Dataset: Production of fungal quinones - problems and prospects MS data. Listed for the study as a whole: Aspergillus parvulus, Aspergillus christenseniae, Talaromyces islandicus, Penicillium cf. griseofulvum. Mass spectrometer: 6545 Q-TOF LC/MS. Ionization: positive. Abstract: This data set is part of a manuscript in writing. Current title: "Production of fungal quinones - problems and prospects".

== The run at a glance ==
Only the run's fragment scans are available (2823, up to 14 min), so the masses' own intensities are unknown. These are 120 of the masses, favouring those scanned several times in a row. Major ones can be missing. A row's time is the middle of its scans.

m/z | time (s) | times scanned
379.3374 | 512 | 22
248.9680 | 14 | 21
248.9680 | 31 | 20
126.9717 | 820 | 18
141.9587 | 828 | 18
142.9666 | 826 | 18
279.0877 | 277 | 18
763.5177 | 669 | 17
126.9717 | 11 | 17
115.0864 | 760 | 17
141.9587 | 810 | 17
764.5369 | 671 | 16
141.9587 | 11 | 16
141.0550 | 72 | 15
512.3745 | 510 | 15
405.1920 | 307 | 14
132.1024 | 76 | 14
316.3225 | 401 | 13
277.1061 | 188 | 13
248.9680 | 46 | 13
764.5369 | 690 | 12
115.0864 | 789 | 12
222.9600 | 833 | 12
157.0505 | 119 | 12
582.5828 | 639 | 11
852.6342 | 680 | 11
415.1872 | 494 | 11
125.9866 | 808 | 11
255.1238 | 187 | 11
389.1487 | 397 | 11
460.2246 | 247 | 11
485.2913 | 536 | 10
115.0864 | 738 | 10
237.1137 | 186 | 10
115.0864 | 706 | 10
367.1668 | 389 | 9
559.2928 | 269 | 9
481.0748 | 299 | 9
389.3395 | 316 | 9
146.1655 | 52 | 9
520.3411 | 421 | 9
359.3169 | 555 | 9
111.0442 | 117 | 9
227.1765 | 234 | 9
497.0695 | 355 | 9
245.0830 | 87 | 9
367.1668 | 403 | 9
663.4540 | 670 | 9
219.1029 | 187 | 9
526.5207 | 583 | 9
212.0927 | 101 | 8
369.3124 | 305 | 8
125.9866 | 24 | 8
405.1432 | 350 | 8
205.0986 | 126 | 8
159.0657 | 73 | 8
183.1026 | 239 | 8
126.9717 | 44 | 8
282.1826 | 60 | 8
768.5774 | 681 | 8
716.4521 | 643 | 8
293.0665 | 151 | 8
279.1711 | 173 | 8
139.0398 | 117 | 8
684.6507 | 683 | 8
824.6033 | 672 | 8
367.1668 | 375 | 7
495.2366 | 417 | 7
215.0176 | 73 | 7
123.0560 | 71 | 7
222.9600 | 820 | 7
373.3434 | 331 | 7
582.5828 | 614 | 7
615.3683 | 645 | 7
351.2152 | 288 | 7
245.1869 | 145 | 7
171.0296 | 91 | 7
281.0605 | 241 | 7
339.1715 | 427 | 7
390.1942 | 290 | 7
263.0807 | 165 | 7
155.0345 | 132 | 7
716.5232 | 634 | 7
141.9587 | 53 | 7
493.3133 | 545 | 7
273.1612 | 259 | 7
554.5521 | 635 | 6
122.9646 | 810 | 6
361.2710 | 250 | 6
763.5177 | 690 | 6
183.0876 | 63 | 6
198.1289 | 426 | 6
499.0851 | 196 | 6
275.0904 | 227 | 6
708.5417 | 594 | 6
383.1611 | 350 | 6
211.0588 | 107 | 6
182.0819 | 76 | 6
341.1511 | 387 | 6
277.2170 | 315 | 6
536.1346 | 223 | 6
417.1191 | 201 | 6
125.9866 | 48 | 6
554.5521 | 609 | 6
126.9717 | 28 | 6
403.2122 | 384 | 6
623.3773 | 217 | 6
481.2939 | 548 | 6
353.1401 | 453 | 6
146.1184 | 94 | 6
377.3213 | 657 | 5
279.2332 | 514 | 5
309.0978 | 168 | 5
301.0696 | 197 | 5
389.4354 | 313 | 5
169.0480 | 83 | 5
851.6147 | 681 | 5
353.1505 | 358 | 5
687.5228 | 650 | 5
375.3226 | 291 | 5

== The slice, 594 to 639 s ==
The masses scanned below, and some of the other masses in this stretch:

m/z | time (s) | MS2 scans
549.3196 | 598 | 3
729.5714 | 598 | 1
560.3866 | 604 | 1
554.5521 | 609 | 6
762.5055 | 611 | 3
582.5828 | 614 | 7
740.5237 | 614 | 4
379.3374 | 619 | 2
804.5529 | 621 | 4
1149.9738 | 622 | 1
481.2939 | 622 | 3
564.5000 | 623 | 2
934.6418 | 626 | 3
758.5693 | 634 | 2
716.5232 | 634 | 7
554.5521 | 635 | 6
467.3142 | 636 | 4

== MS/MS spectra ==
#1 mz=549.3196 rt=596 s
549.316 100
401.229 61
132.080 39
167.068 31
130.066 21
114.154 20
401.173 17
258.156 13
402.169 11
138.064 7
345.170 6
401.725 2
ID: Tentative composition C32H46NaO6+. Another ion of the same compound would help confirm this. Confidence 0.55.
Peaks: 549.316 precursor | 345.170 C20H25O5+ | 167.068 C7H12NaO3+

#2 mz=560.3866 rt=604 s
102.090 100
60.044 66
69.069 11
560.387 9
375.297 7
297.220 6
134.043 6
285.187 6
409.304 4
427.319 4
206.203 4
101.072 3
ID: Fragments with one fitting formula: 69.069 C5H9+, 60.044 C2H6NO+.

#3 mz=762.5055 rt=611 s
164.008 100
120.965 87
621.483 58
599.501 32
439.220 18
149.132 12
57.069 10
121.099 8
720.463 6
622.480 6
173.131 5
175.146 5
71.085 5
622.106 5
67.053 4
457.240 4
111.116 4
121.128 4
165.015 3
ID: Likely formula C41H74NO8P ([M+Na]+, ion C41H74NNaO8P+). Confidence 0.89. Likely class: Glycerophospholipids.
Peaks: 164.008 C2H8NNaO4P+ | 149.132 C11H17+ | 71.085 C5H11+ | 57.069 C4H9+

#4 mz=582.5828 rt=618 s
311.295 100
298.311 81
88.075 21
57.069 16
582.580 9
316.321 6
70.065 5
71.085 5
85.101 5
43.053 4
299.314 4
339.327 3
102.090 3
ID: The ion is C37H76NO3+. Confidence 0.98.
Peaks: 582.580 precursor | 316.321 C19H42NO2+ | 311.295 C20H39O2+ | 298.311 C19H40NO+ | 85.101 C6H13+ | 71.085 C5H11+ | 57.069 C4H9+ | 43.053 C3H7+

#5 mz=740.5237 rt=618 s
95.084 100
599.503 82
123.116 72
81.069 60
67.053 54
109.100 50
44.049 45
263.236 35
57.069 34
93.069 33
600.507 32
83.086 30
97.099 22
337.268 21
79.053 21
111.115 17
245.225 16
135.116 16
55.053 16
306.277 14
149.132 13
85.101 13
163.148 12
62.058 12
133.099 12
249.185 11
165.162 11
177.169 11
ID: Comes out with scan 3, and the two masses fit one molecule, C41H74NO8P, as [M+Na]+ there and [M+H]+ here. Level 3: PE 36:4 | C41H74NO8P | [M+H]+.
Peaks: 599.503 C39H67O4+ (C2H8NO4P lost) | 306.277 C20H36NO+ | 263.236 C18H31O+ | 249.185 C16H25O2+ | 245.225 C18H29+ | 165.162 C12H21+ | 163.148 C12H19+ | 149.132 C11H17+ | 135.116 C10H15+ | 133.099 C10H13+ | 123.116 C9H15+ | 111.115 C8H15+ | 109.100 C8H13+ | 95.084 C7H11+ | 93.069 C7H9+ | 85.101 C6H13+ | 83.086 C6H11+ | 81.069 C6H9+ | 79.053 C6H7+ | 67.053 C5H7+ | 62.058 C2H8NO+ | 57.069 C4H9+ | 55.053 C4H7+ | 44.049 C2H6N+

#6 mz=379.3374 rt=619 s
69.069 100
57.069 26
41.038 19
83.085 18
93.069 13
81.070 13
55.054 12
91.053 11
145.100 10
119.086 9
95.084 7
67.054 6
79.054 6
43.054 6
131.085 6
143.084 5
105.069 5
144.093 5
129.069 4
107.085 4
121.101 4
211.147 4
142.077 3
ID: The ion is C28H43+. Confidence 0.97. Likely class: Steroids and steroid derivatives. A better scan would help confirm this.
Candidates, with the chance of each: Ergosterol, CC(C)C(C)C=CC(C)C1CCC2C3=CC=C4CC(O)CCC4(C)C3CCC21C as [M+H-H2O]+ 0.23 | CC(C)C(C)C=CC(C)C1CCC2C3C(O)C=C4CC(O)CCC4(C)C3CCC12C as [M+H-2H2O]+ 0.07 | CC1=C(C=CC2=CCCC3(C)C2CCC3C(C)C=CC(C)C(C)C)CC(O)CC1 as [M+H-H2O]+ 0.04 | ergosta-7,22-diene-3beta,6beta-diol, CC(C)C(C)C=CC(C)C1CCC2C3=CC(O)C4CC(O)CCC4(C)C3CCC21C as [M+H-2H2O]+ 0.03 | other 0.63
Peaks: 145.100 C11H13+ | 143.084 C11H11+ | 131.085 C10H11+ | 129.069 C10H9+ | 119.086 C9H11+ | 105.069 C8H9+ | 95.084 C7H11+ | 93.069 C7H9+ | 91.053 C7H7+ | 83.085 C6H11+ | 81.070 C6H9+ | 79.054 C6H7+ | 69.069 C5H9+ | 67.054 C5H7+ | 57.069 C4H9+ | 55.054 C4H7+ | 43.054 C3H7+ | 41.038 C3H5+

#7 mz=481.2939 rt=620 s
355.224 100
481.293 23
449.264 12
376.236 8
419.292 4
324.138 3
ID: Precursor loses CH4O to 449.264. Candidate ion formulas, none certain: C25H41N2O7+ 0.19; C30H41O5+ 0.12.

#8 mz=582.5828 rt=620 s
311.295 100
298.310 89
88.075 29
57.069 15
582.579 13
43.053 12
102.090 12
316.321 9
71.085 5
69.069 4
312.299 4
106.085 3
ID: The ion is C37H76NO3+. Confidence 0.98.
Peaks: 582.579 precursor | 316.321 C19H42NO2+ | 311.295 C20H39O2+ | 298.310 C19H40NO+ | 71.085 C5H11+ | 69.069 C5H9+ | 57.069 C4H9+ | 43.053 C3H7+

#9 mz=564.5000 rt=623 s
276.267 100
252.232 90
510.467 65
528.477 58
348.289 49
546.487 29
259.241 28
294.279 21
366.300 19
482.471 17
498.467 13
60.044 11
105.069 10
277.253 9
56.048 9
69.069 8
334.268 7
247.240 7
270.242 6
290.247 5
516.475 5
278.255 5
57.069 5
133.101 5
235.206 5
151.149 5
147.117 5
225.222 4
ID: Tentative composition C35H66NO4+. Confidence 0.86.
Peaks: 546.487 C35H64NO3+ (H2O lost) | 528.477 C35H62NO2+ (2 H2O lost) | 516.475 C34H62NO2+ (CH4O2 lost) | 510.467 C35H60NO+ (3 H2O lost) | 498.467 C34H60NO+ | 482.471 C34H60N+ | 366.300 C22H40NO3+ (C13H26O lost) | 348.289 C22H38NO2+ | 294.279 C19H36NO+ | 290.247 C19H32NO+ | 277.253 C19H33O+ | 276.267 C19H34N+ | 270.242 C16H32NO2+ | 259.241 C19H31+ | 252.232 C16H30NO+ | 247.240 C18H31+ | 235.206 C16H27O+ | 225.222 C15H29O+ | 151.149 C11H19+ | 147.117 C11H15+ | 133.101 C10H13+ | 105.069 C8H9+ | 69.069 C5H9+ | 60.044 C2H6NO+ | 57.069 C4H9+ | 56.048 C3H6N+

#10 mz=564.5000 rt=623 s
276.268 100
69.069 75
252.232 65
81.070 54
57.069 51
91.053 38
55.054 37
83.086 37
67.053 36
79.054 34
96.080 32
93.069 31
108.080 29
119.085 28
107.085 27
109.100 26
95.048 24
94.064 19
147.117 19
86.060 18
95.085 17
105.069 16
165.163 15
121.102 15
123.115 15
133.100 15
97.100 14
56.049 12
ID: Tentative composition C35H66NO4+. A better scan would help confirm this. Confidence 0.85.
Peaks: 276.268 C19H34N+ | 252.232 C16H30NO+ | 165.163 C12H21+ | 147.117 C11H15+ | 133.100 C10H13+ | 123.115 C9H15+ | 121.102 C9H13+ | 119.085 C9H11+ | 109.100 C8H13+ | 108.080 C7H10N+ | 107.085 C8H11+ | 105.069 C8H9+ | 97.100 C7H13+ | 96.080 C6H10N+ | 95.085 C7H11+ | 95.048 C6H7O+ | 94.064 C6H8N+ | 93.069 C7H9+ | 91.053 C7H7+ | 86.060 C4H8NO+ | 83.086 C6H11+ | 81.070 C6H9+ | 79.054 C6H7+ | 69.069 C5H9+ | 67.053 C5H7+ | 57.069 C4H9+ | 56.049 C3H6N+ | 55.054 C4H7+

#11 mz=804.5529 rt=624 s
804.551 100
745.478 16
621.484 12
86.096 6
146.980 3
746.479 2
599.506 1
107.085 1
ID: Likely formula C44H80NO8P ([M+Na]+, ion C44H80NNaO8P+). Confidence 0.71. Likely class: Glycerophospholipids.
Peaks: 804.551 precursor | 745.478 C41H71NaO8P+ (C3H9N lost) | 86.096 C5H12N+

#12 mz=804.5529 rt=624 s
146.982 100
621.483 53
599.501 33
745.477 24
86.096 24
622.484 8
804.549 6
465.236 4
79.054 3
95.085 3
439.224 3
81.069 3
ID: Likely formula C44H80NO8P ([M+Na]+, ion C44H80NNaO8P+). Confidence 0.94. Likely class: Glycerophospholipids.
Peaks: 804.549 precursor | 745.477 C41H71NaO8P+ (C3H9N lost) | 146.982 C2H5NaO4P+ | 86.096 C5H12N+

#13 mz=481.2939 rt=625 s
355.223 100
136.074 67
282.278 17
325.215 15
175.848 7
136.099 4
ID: Candidate ion formulas, none certain: C25H41N2O7+ 0.11.

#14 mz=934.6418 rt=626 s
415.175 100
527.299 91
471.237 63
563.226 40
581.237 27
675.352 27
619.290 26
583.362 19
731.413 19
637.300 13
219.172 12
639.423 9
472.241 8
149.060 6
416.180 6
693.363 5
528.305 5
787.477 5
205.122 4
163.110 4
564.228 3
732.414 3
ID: [M+NH4]+ of C56H84O10, probably CC(C)(C)c1cc(CCC(=O)OCC(CO)(COC(=O)CCc2cc(C(C)(C)C)c(O)c(C(C)(C)C)c2)COC(=O)CCc2cc(C(C)(C)C)c(O)c(C(C)(C)C)c2)cc(C(C)(C)C)c1O. Confidence 0.74.
Candidates for C56H84O10 [M+NH4]+, with the chance of each: CC(C)(C)c1cc(CCC(=O)OCC(CO)(COC(=O)CCc2cc(C(C)(C)C)c(O)c(C(C)(C)C)c2)COC(=O)CCc2cc(C(C)(C)C)c(O)c(C(C)(C)C)c2)cc(C(C)(C)C)c1O 0.74 | other 0.26
Peaks: 693.363 C40H53O10+ | 639.423 C39H59O7+ | 637.300 C36H45O10+ | 583.362 C35H51O7+ | 581.237 C32H37O10+ | 527.299 C31H43O7+ | 471.237 C27H35O7+ | 415.175 C23H27O7+ | 219.172 C15H23O+ (*Cc1cc(C(C)(C)C)c(O)c(C(C)(C)C)c1) | 205.122 C13H17O2+ | 149.060 C9H9O2+

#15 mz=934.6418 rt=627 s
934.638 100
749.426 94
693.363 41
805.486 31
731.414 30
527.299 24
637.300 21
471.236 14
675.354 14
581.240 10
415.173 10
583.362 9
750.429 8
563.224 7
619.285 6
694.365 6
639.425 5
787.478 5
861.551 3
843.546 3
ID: [M+NH4]+ of C56H84O10, probably CC(C)(C)c1cc(CCC(=O)OCC(CO)(COC(=O)CCc2cc(C(C)(C)C)c(O)c(C(C)(C)C)c2)COC(=O)CCc2cc(C(C)(C)C)c(O)c(C(C)(C)C)c2)cc(C(C)(C)C)c1O. A better scan would help confirm this. Confidence 0.70.
Candidates for C56H84O10 [M+NH4]+, with the chance of each: CC(C)(C)c1cc(CCC(=O)OCC(CO)(COC(=O)CCc2cc(C(C)(C)C)c(O)c(C(C)(C)C)c2)COC(=O)CCc2cc(C(C)(C)C)c(O)c(C(C)(C)C)c2)cc(C(C)(C)C)c1O 0.70 | other 0.30
Peaks: 934.638 precursor | 805.486 C48H69O10+ (C8H19N lost) | 749.426 C44H61O10+ (C12H27N lost) | 693.363 C40H53O10+ | 639.425 C39H59O7+ | 637.300 C36H45O10+ | 583.362 C35H51O7+ | 581.240 C32H37O10+ | 527.299 C31H43O7+ | 471.236 C27H35O7+ | 415.173 C23H27O7+

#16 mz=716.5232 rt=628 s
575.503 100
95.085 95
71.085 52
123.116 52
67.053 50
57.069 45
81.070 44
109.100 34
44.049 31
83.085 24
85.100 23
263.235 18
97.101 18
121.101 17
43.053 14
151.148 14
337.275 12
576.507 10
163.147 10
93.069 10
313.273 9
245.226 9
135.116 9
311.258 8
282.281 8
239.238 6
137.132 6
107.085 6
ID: Level 3: PE 34:2 | C39H74NO8P | [M+H]+.
Peaks: 575.503 C37H67O4+ (C2H8NO4P lost) | 313.273 C19H37O3+ | 311.258 C19H35O3+ | 263.235 C18H31O+ | 245.226 C18H29+ | 163.147 C12H19+ | 151.148 C11H19+ | 137.132 C10H17+ | 135.116 C10H15+ | 123.116 C9H15+ | 121.101 C9H13+ | 109.100 C8H13+ | 107.085 C8H11+ | 97.101 C7H13+ | 95.085 C7H11+ | 93.069 C7H9+ | 85.100 C6H13+ | 83.085 C6H11+ | 81.070 C6H9+ | 71.085 C5H11+ | 67.053 C5H7+ | 57.069 C4H9+ | 44.049 C2H6N+ | 43.053 C3H7+

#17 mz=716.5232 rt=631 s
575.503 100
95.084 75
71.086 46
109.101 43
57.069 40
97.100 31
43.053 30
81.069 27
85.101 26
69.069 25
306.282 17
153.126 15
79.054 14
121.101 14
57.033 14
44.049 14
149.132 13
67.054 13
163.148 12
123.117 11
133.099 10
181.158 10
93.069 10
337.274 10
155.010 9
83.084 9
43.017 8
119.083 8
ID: Lipid: PE 34:2 (C39H74NO8P, [M+H]+).
Peaks: 575.503 C37H67O4+ (C2H8NO4P lost) | 337.274 C21H37O3+ | 181.158 C12H21O+ | 163.148 C12H19+ | 155.010 C3H8O5P+ | 153.126 C10H17O+ | 149.132 C11H17+ | 123.117 C9H15+ | 121.101 C9H13+ | 109.101 C8H13+ | 97.100 C7H13+ | 95.084 C7H11+ | 93.069 C7H9+ | 85.101 C6H13+ | 83.084 C6H11+ | 81.069 C6H9+ | 79.054 C6H7+ | 71.086 C5H11+ | 69.069 C5H9+ | 67.054 C5H7+ | 57.069 C4H9+ | 57.033 C3H5O+ | 44.049 C2H6N+ | 43.053 C3H7+ | 43.017 C2H3O+

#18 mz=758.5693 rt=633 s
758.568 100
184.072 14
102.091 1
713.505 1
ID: Likely formula C42H80NO8P ([M+H]+, ion C42H81NO8P+). Confidence 0.93. Likely class: Glycerophospholipids.
Peaks: 758.568 precursor | 713.505 C40H74O8P+ (C2H7N lost) | 184.072 C5H15NO4P+ | 102.091 C5H12NO+

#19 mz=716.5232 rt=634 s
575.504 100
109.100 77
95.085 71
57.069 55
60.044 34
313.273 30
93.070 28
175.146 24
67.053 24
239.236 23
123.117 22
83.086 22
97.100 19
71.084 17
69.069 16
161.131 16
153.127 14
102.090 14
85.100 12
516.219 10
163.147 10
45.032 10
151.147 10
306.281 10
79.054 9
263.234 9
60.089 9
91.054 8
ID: phosphatidylethanolamine; PE 34:2; C39H74NO8P; [M+H]+. Sum composition; the individual chains are not resolved.
Peaks: 575.504 C37H67O4+ (C2H8NO4P lost) | 313.273 C19H37O3+ | 306.281 C20H36NO+ | 263.234 C18H31O+ | 239.236 C16H31O+ | 175.146 C13H19+ | 163.147 C12H19+ | 161.131 C12H17+ | 153.127 C10H17O+ | 151.147 C11H19+ | 123.117 C9H15+ | 109.100 C8H13+ | 102.090 C5H12NO+ | 97.100 C7H13+ | 95.085 C7H11+ | 93.070 C7H9+ | 91.054 C7H7+ | 85.100 C6H13+ | 83.086 C6H11+ | 79.054 C6H7+ | 71.084 C5H11+ | 69.069 C5H9+ | 67.053 C5H7+ | 60.044 C2H6NO+ | 57.069 C4H9+ | 45.032 C2H5O+

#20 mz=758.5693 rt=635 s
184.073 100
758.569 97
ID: Tentative composition C42H81NO8P+. Confidence 0.81. Likely class: Glycerophospholipids.
Peaks: 758.569 precursor | 184.073 C5H15NO4P+

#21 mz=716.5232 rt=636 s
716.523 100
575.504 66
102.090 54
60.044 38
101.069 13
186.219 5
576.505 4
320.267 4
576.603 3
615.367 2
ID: [M+H]+ of PE 34:2, C39H74NO8P (rule-based lipid annotation).
Peaks: 716.523 precursor | 575.504 C37H67O4+ (C2H8NO4P lost) | 186.219 C12H28N+ | 102.090 C5H12NO+ | 60.044 C2H6NO+

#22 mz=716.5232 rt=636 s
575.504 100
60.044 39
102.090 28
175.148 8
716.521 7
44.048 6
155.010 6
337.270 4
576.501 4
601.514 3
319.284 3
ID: Fragments are those of a phosphatidylethanolamine. Mass fits PE 34:2, C39H74NO8P, as [M+H]+. Only the total of carbons and double bonds is known.
Peaks: 716.521 precursor | 575.504 C37H67O4+ (C2H8NO4P lost) | 337.270 C21H37O3+ | 175.148 C13H19+ | 155.010 C3H8O5P+ | 102.090 C5H12NO+ | 60.044 C2H6NO+ | 44.048 C2H6N+

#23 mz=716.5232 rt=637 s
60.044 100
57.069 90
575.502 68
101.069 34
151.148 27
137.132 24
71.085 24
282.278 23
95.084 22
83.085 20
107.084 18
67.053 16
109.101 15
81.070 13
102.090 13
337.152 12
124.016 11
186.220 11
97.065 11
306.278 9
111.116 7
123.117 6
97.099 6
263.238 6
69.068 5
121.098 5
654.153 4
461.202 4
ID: Fragments are those of a phosphatidylethanolamine. Mass fits PE 34:2, C39H74NO8P, as [M+H]+. Sum composition; the individual chains are not resolved.
Peaks: 575.502 C37H67O4+ (C2H8NO4P lost) | 337.152 C18H26O4P+ | 306.278 C20H36NO+ | 282.278 C18H36NO+ | 263.238 C18H31O+ | 186.220 C12H28N+ | 151.148 C11H19+ | 137.132 C10H17+ | 123.117 C9H15+ | 111.116 C8H15+ | 109.101 C8H13+ | 102.090 C5H12NO+ | 97.065 C6H9O+ | 95.084 C7H11+ | 83.085 C6H11+ | 81.070 C6H9+ | 71.085 C5H11+ | 69.068 C5H9+ | 67.053 C5H7+ | 60.044 C2H6NO+ | 57.069 C4H9+

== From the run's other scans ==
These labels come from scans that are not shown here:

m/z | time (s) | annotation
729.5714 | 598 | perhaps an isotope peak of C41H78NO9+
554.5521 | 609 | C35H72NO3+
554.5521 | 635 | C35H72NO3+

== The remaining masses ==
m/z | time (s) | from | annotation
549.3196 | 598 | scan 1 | tentatively C32H46NaO6+
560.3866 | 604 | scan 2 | not assigned
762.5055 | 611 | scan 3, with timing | probably [M+Na]+ of the molecule that gives 740.5237 (PE 36:4)
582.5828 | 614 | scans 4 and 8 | C37H76NO3+
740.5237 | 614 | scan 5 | PE 36:4, C41H74NO8P [M+H]+
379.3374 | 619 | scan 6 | probably C28H43+
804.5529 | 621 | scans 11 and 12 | probably C44H80NO8P [M+Na]+
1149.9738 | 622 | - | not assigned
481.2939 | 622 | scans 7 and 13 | not assigned
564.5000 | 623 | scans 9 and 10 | tentatively C35H66NO4+
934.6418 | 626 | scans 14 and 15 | likely CC(C)(C)c1cc(CCC(=O)OCC(CO)(COC(=O)CCc2cc(C(C)(C)C)c(O)c(C(C)(C)C)c2)COC(=O)CCc2cc(C(C)(C)C)c(O)c(C(C)(C)C)c2)cc(C(C)(C)C)c1O, C56H84O10 [M+NH4]+, usually a lab contaminant
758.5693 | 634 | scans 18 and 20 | probably C42H80NO8P [M+H]+
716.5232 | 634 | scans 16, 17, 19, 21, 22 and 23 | PE 34:2, C39H74NO8P [M+H]+
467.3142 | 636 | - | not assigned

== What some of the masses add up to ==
- At 614 s, 2 masses probably come from one molecule, PE 36:4 (C41H74NO8P): 740.5237 [M+H]+ and 762.5055 [M+Na]+.